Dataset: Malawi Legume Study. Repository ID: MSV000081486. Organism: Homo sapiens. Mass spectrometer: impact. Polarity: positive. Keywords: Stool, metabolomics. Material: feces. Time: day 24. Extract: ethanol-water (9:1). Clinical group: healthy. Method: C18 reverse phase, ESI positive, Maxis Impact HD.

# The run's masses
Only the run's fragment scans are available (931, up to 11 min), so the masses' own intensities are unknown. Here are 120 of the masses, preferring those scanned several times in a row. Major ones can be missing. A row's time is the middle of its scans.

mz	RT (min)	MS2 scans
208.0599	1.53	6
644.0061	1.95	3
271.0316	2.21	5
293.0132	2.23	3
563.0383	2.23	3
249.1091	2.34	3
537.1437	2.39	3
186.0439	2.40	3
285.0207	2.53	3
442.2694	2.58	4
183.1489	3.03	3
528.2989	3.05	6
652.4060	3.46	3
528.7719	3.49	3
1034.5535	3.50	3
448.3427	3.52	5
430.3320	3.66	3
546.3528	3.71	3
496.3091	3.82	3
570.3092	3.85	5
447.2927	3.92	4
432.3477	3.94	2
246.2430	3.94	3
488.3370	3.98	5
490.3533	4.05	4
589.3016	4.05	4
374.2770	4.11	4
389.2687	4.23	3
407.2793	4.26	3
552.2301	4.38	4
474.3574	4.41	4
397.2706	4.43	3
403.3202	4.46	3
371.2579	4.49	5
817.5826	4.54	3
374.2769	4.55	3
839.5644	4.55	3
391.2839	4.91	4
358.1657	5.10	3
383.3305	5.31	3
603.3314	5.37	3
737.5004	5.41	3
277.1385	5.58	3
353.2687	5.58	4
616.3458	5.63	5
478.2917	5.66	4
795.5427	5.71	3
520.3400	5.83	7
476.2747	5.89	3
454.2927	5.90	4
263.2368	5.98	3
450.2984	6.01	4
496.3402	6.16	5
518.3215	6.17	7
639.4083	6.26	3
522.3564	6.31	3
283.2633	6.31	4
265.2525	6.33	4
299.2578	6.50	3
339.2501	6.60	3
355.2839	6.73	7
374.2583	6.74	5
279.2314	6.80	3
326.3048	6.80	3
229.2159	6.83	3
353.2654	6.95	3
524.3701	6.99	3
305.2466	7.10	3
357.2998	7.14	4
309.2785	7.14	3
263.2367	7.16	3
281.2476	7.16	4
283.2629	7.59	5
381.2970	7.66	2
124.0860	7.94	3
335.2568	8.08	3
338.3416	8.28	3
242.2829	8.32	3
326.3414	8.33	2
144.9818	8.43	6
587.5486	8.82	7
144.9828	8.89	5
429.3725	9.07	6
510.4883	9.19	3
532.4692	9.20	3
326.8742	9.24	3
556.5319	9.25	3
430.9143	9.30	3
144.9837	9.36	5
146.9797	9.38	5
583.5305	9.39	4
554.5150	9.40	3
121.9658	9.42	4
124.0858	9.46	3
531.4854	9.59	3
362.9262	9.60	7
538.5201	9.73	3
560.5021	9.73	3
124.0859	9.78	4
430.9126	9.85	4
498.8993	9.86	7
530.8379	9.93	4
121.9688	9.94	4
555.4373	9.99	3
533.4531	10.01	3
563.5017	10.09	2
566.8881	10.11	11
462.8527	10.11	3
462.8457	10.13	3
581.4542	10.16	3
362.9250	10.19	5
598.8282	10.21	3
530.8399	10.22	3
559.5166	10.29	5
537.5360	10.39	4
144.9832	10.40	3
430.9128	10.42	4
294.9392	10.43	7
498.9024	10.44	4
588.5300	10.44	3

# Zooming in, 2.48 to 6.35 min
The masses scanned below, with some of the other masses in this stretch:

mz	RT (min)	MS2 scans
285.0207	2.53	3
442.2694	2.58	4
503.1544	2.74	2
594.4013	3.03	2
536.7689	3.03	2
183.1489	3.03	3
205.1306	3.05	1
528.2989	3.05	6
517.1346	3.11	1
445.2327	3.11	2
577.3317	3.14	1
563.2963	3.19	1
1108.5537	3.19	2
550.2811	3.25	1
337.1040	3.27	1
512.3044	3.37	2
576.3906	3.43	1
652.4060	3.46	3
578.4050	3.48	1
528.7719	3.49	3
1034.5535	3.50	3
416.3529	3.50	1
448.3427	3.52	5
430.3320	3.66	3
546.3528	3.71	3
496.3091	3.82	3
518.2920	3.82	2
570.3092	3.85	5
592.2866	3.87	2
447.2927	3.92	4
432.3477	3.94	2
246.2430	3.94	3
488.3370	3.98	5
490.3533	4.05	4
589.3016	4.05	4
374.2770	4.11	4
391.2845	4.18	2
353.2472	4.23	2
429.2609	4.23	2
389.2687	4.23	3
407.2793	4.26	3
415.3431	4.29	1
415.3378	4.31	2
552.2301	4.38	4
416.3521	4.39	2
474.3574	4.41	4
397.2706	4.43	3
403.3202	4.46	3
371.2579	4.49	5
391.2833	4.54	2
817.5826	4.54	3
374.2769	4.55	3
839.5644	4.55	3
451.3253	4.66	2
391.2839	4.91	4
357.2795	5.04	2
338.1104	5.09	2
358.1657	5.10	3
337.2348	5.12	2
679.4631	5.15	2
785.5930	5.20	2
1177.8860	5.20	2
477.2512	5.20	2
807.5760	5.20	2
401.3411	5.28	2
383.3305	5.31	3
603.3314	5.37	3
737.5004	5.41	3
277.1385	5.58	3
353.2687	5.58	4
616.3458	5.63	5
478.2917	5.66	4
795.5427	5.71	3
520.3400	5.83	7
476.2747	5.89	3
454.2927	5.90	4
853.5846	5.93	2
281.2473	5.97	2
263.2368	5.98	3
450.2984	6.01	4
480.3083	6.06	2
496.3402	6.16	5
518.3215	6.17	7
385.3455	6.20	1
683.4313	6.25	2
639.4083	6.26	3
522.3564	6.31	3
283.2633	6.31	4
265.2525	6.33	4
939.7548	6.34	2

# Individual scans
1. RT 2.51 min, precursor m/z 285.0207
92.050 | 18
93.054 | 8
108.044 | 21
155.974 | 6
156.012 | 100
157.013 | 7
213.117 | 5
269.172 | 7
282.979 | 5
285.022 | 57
[M+H]+ of C10H9ClN4O2S; best candidate, uncertain: Sulfachloropyridazine, Nc1ccc(S(=O)(=O)Nc2ccc(Cl)nn2)cc1. Likely class: Benzene and substituted derivatives. This scan alone may not settle the call.
Peaks:
92.050: C6H6N+
108.044: C6H6NO+
156.012: C6H6NO2S+
285.022: precursor
Ranked candidates for C10H9ClN4O2S [M+H]+:
Sulfachloropyridazine, Nc1ccc(S(=O)(=O)Nc2ccc(Cl)nn2)cc1, p=54%
Sulfaclozine, Nc1ccc(S(=O)(=O)Nc2cncc(Cl)n2)cc1, p=28%
sulfachlorpyrazine, Nc1ccc(S(=O)(=O)Nc2cnc(Cl)cn2)cc1, p=3%
none of these, p=15%

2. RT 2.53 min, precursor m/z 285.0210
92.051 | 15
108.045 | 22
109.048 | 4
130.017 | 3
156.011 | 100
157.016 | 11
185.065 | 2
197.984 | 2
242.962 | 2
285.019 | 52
[M+H]+ of C10H9ClN4O2S; best candidate, uncertain: Sulfachloropyridazine, Nc1ccc(S(=O)(=O)Nc2ccc(Cl)nn2)cc1. Likely class: Benzene and substituted derivatives. This scan alone may not settle the call.
Peaks:
108.045: C6H6NO+
156.011: C6H6NO2S+
285.019: precursor
Ranked candidates for C10H9ClN4O2S [M+H]+:
Sulfachloropyridazine, Nc1ccc(S(=O)(=O)Nc2ccc(Cl)nn2)cc1, p=54%
Sulfaclozine, Nc1ccc(S(=O)(=O)Nc2cncc(Cl)n2)cc1, p=33%
sulfachlorpyrazine, Nc1ccc(S(=O)(=O)Nc2cnc(Cl)cn2)cc1, p=3%
none of these, p=10%

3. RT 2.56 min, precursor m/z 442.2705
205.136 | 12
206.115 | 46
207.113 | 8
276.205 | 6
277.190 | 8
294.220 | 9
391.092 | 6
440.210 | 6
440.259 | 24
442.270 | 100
Ion formula probably C25H36N3O4+. This scan alone may not settle the call.

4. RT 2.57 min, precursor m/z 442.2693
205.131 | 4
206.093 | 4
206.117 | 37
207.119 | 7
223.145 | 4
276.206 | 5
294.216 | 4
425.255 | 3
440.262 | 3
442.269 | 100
Ion formula probably C25H36N3O4+.
Peaks:
206.093: C10H12N3O2+
206.117: C12H16NO2+
223.145: C12H19N2O2+
276.206: C16H26N3O+
294.216: C16H28N3O2+
442.269: precursor

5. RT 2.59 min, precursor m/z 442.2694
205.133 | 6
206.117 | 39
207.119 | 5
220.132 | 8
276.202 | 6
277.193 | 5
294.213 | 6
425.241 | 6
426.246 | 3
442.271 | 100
Ion formula probably C25H36N3O4+. This scan alone may not settle the call.
Peaks:
205.133: C12H17N2O+
206.117: C12H16NO2+
442.271: precursor

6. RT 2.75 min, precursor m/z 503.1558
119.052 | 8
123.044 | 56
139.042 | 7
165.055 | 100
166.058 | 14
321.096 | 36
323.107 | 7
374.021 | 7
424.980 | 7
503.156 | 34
Ion formula probably C25H27O11+. This scan alone may not settle the call.
Peaks:
123.044: C7H7O2+
165.055: C9H9O3+
321.096: C16H17O7+
323.107: C23H15O2+
503.156: precursor

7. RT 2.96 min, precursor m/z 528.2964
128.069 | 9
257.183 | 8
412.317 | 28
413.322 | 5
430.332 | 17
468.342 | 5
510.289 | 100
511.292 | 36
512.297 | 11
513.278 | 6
Ion formula probably C27H46NO7S+. This scan alone may not settle the call.
Peaks:
430.332: C27H44NO3+ (loss of H2O4S)
510.289: C27H44NO6S+ (loss of H2O)

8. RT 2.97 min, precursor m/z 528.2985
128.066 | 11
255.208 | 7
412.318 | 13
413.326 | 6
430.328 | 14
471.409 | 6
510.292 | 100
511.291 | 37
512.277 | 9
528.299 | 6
Ion formula probably C27H46NO7S+. This scan alone may not settle the call.

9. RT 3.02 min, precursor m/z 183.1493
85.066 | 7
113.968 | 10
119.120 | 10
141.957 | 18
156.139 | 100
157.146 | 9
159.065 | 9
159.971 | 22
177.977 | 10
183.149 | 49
Composition C10H19N2O+; not identified further. This scan alone may not settle the call.

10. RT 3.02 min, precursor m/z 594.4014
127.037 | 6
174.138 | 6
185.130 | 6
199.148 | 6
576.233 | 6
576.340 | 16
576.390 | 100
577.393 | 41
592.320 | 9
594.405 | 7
Ion formula probably C33H56NO8+. This scan alone may not settle the call.
Peaks:
199.148: C15H19+
576.390: C33H54NO7+ (loss of H2O)
594.405: precursor

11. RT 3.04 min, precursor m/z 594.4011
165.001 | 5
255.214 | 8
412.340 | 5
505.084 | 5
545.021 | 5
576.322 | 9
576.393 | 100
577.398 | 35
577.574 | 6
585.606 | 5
Composition C33H56NO8+; not identified further. This scan alone may not settle the call.

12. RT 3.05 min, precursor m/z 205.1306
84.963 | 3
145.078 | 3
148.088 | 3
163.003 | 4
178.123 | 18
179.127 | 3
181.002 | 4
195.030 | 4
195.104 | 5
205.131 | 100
Composition C10H18N2NaO+; not identified further. This scan alone may not settle the call.

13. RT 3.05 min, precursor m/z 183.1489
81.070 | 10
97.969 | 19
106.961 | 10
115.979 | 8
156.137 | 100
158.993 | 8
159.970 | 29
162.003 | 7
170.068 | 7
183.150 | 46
Ion formula probably C10H19N2O+.
Peaks:
81.070: C6H9+
156.137: C9H18NO+ (loss of HCN)
183.150: precursor

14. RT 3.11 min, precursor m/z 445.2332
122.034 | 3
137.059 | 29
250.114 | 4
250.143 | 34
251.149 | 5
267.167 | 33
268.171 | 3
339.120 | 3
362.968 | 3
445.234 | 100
Ion C24H33N2O6+, likely [M+H]+ of C24H32N2O6; structure open.
Peaks:
137.059: C8H9O2+
250.143: C14H20NO3+
445.234: precursor
Ranked candidates for C24H32N2O6 [M+H]+:
JBIR-94, COc1cc(CCC(=O)NCCCCNC(=O)CCc2ccc(O)c(OC)c2)ccc1O, p=39%
none of these, p=61%

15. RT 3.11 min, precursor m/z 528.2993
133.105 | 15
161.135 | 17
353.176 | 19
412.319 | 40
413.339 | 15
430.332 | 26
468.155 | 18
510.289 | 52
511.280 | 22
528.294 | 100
Neutral losses: H2O to 510.289.

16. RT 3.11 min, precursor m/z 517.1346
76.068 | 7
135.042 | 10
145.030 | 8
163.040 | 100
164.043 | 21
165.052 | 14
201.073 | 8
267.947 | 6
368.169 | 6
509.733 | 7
Composition C25H25O12+; not identified further.

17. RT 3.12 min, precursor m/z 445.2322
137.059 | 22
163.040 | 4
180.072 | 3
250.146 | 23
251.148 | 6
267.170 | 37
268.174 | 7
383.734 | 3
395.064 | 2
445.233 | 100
Ion C24H33N2O6+, likely [M+H]+ of C24H32N2O6; structure open.
Peaks:
137.059: C8H9O2+
250.146: C17H18N2+•
267.170: C14H23N2O3+
445.233: precursor
Ranked candidates for C24H32N2O6 [M+H]+:
JBIR-94, COc1cc(CCC(=O)NCCCCNC(=O)CCc2ccc(O)c(OC)c2)ccc1O, p=39%
none of these, p=61%

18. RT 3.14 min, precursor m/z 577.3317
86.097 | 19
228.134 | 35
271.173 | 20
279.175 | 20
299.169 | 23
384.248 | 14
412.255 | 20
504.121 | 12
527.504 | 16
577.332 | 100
Ion formula probably C28H45N6O7+. This scan alone may not settle the call.

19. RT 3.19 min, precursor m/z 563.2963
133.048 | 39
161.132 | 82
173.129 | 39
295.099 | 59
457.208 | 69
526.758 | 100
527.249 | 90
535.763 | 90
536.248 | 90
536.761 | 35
Low-mass fragments fit 173.129 C8H17N2O2+, 161.132 C12H17+.

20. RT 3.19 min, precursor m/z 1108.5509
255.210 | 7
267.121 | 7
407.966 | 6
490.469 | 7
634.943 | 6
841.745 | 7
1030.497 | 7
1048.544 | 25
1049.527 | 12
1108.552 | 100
Ion formula probably C52H86NO24+. This scan alone may not settle the call.

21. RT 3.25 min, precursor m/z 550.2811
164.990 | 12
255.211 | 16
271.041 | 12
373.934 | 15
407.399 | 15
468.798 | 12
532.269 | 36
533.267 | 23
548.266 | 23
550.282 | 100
Ion formula probably C27H45NNaO7S+. This ion alone may not settle the call.

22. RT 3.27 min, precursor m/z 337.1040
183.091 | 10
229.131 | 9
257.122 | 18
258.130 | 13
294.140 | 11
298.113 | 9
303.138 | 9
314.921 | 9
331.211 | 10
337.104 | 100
Ion formula probably C18H18NaO5+. This ion alone may not settle the call.

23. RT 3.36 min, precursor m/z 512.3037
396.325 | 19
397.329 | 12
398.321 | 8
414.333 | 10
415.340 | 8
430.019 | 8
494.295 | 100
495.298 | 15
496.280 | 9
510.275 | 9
Ion formula probably C27H46NO6S+.

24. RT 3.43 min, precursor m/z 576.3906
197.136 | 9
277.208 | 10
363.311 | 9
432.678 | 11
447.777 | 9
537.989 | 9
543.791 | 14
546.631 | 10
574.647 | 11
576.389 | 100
Ion formula probably C33H54NO7+. This scan alone may not settle the call.

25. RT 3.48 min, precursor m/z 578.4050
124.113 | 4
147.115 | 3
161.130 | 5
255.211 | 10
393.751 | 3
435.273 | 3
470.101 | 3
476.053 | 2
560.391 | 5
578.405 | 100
Ion formula probably C33H56NO7+.

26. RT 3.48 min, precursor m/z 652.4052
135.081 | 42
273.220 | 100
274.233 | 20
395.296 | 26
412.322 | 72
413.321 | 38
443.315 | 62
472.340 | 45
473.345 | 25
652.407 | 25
Ion formula probably C35H58NO10+.

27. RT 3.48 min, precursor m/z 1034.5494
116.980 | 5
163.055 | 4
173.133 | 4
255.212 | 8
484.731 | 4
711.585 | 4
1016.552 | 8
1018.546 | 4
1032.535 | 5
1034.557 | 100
Composition C50H84NO21+; not identified further. This scan alone may not settle the call.

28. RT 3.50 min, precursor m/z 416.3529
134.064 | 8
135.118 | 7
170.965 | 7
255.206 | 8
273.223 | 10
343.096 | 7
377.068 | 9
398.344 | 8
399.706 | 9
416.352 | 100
Ion formula probably C27H46NO2+. This scan alone may not settle the call.

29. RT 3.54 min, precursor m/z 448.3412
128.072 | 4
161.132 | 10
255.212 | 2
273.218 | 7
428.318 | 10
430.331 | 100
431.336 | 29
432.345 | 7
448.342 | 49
Composition C27H46NO4+; not identified further. This scan alone may not settle the call.
Peaks:
161.132: C12H17+
430.331: C27H44NO3+ (loss of H2O)
448.342: precursor

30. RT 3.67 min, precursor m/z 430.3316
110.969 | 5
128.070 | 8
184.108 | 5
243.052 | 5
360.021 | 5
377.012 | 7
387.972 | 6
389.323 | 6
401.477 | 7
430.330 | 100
Ion formula probably C27H44NO3+.

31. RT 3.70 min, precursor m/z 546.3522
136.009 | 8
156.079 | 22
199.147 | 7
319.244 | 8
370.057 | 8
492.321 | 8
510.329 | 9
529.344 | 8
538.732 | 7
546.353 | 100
Composition C30H48N3O6+; not identified further. This scan alone may not settle the call.

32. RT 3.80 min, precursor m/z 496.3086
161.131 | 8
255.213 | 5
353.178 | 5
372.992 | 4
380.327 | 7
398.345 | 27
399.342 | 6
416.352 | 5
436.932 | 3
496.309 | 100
Ion formula probably C27H46NO5S+.

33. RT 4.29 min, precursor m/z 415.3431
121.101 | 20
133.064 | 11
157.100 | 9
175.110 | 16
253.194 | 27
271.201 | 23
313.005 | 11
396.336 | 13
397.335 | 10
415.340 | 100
Low-mass fragments fit 133.064 C9H9O+, 121.101 C9H13+.

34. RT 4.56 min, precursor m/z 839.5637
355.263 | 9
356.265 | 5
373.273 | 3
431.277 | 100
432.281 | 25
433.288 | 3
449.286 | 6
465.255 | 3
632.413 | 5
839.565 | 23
Composition C48H80NaO10+; not identified further. Likely class: Steroids and steroid derivatives.
Peaks:
355.263: C24H35O2+
431.277: C24H40NaO5+
449.286: C24H42NaO6+
839.565: precursor

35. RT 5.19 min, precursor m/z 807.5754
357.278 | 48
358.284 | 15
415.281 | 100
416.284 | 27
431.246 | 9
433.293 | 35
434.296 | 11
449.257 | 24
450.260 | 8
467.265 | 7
Composition C48H80NaO8+; not identified further. Likely class: Steroids and steroid derivatives.
Peaks:
357.278: C24H37O2+
415.281: C24H40NaO4+

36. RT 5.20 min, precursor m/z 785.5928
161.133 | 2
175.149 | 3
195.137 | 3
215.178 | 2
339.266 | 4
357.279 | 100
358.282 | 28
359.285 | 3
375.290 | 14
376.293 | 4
Composition C48H81O8+; not identified further. Likely class: Steroids and steroid derivatives.
Peaks:
357.279: C24H37O2+
375.290: C24H39O3+

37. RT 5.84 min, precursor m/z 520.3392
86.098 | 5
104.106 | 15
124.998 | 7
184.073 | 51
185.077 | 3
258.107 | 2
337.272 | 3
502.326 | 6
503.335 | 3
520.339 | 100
LPC 18:2, C26H50NO7P, [M+H]+; lysophosphatidylcholine by its class-specific fragments.
Peaks:
104.106: C5H14NO+
184.073: C5H15NO4P+
337.272: C21H37O3+
520.339: precursor

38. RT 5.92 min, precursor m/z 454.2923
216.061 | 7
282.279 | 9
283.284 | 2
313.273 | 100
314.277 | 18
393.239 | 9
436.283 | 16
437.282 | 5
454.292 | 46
Fragments are those of a lysophosphatidylethanolamine. Mass fits LPE 16:0, C21H44NO7P, as [M+H]+.
Peaks:
282.279: C18H36NO+
313.273: C19H37O3+
393.239: C19H38O6P+ (loss of C2H7NO)
436.283: C21H43NO6P+ (loss of H2O)
454.292: precursor

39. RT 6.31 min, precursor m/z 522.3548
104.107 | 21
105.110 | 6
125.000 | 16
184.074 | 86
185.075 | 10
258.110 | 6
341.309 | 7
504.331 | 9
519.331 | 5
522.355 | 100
Lipid: LPC 18:1 (C26H52NO7P, [M+H]+).
Peaks:
104.107: C5H14NO+
125.000: C2H6O4P+
184.074: C5H15NO4P+
258.110: C8H21NO6P+
522.355: precursor

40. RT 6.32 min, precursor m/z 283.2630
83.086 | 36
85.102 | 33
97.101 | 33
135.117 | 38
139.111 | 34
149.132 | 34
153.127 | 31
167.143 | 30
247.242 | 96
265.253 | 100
Composition C18H35O2+; not identified further.
Peaks:
83.086: C6H11+
85.102: C6H13+
97.101: C7H13+
135.117: C10H15+
139.111: C9H15O+
149.132: C11H17+
153.127: C10H17O+
167.143: C11H19O+
247.242: C18H31+ (loss of 2 H2O)
265.253: C18H33O+ (loss of H2O)

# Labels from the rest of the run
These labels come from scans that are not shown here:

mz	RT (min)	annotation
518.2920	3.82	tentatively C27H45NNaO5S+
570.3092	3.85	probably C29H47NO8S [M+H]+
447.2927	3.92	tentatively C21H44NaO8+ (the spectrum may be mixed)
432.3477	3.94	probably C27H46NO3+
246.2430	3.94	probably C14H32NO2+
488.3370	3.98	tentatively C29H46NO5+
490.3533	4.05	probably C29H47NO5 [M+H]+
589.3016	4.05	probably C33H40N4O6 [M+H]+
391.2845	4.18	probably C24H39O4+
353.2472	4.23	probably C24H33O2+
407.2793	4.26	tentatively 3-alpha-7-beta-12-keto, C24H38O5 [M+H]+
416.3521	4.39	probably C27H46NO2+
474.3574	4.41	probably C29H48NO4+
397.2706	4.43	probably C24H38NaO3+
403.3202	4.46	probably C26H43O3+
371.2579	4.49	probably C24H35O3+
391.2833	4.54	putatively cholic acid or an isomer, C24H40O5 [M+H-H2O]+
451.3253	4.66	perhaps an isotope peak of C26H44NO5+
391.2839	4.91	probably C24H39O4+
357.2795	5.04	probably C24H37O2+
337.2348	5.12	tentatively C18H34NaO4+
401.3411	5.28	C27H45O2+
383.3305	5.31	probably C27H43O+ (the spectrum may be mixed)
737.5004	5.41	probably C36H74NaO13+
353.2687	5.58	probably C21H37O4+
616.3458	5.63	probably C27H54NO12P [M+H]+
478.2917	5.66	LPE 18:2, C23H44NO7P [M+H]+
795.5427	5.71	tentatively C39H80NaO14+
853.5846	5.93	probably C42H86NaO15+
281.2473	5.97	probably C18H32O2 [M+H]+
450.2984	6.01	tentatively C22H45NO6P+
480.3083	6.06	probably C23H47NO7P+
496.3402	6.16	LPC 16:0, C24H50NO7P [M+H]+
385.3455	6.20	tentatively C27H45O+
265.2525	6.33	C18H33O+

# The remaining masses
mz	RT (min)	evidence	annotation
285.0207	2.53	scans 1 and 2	tentatively Sulfachloropyridazine, C10H9ClN4O2S [M+H]+, often an added standard
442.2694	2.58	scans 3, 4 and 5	tentatively C25H36N3O4+
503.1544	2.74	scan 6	tentatively C25H27O11+
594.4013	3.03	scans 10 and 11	tentatively C33H56NO8+
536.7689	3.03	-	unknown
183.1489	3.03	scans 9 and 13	probably C10H19N2O+
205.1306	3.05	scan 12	probably C10H18N2NaO+
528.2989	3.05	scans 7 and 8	tentatively C27H46NO7S+
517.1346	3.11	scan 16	probably C25H25O12+
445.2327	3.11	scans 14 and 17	probably C24H32N2O6 [M+H]+
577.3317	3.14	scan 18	tentatively C28H45N6O7+
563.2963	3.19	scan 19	unknown
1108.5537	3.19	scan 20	tentatively C52H86NO24+
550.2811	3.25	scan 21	tentatively C27H45NNaO7S+
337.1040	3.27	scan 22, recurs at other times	tentatively C18H18NaO5+ (perhaps background, or a peak's tail)
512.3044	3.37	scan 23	tentatively C27H46NO6S+
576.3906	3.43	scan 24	tentatively C33H54NO7+
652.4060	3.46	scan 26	tentatively C35H58NO10+
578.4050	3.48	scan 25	tentatively C33H56NO7+
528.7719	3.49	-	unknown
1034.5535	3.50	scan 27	probably C50H84NO21+
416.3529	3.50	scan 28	tentatively C27H46NO2+
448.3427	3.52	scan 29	probably C27H46NO4+
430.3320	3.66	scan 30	tentatively C27H44NO3+
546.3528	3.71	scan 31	probably C30H48N3O6+
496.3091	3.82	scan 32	tentatively C27H46NO5S+
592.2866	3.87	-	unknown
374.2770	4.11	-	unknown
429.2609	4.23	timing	probably [M+Na]+ of the molecule that gives 407.2793 (tentatively 3-alpha-7-beta-12-keto)
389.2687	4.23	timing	probably [M+H-H2O]+ of the molecule that gives 407.2793 (tentatively 3-alpha-7-beta-12-keto)
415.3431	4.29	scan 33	unknown
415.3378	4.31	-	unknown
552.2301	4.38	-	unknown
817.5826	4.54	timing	probably [2M+H]+ of the molecule that gives 391.2833 (putatively cholic acid or an isomer)
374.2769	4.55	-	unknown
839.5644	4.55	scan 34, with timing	probably [2M+Na]+ of the molecule that gives 391.2833 (putatively cholic acid or an isomer)
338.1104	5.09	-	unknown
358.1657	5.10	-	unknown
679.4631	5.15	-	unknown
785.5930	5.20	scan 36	C48H81O8+
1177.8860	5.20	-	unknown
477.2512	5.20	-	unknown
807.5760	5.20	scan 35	C48H80NaO8+
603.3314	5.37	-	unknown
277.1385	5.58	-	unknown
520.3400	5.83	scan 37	LPC 18:2, C26H50NO7P [M+H]+
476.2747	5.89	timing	probably [M+Na]+ of the molecule that gives 454.2927 (LPE 16:0)
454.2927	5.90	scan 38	LPE 16:0, C21H44NO7P [M+H]+
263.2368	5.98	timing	probably [M+H-H2O]+ of the molecule that gives 281.2473 (C18H32O2)
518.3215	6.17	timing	probably [M+Na]+ of the molecule that gives 496.3402 (LPC 16:0)
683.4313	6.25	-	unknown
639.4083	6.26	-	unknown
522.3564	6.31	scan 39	LPC 18:1, C26H52NO7P [M+H]+
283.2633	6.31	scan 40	C18H35O2+
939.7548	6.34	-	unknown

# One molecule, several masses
- At 4.26 min, 3 masses probably come from one molecule, tentatively 3-alpha-7-beta-12-keto (C24H38O5): 407.2793 [M+H]+, 429.2609 [M+Na]+ and 389.2687 [M+H-H2O]+.
- At 4.54 min, 3 masses probably come from one molecule, putatively cholic acid or an isomer (C24H40O5): 391.2833 [M+H-H2O]+, 817.5826 [2M+H]+ and 839.5644 [2M+Na]+.
- At 5.90 min, 2 masses probably come from one molecule, LPE 16:0 (C21H44NO7P): 454.2927 [M+H]+ and 476.2747 [M+Na]+.
- At 5.97 min, 2 masses probably come from one molecule, C18H32O2: 281.2473 [M+H]+ and 263.2368 [M+H-H2O]+.
- At 6.16 min, 2 masses probably come from one molecule, LPC 16:0 (C24H50NO7P): 496.3402 [M+H]+ and 518.3215 [M+Na]+.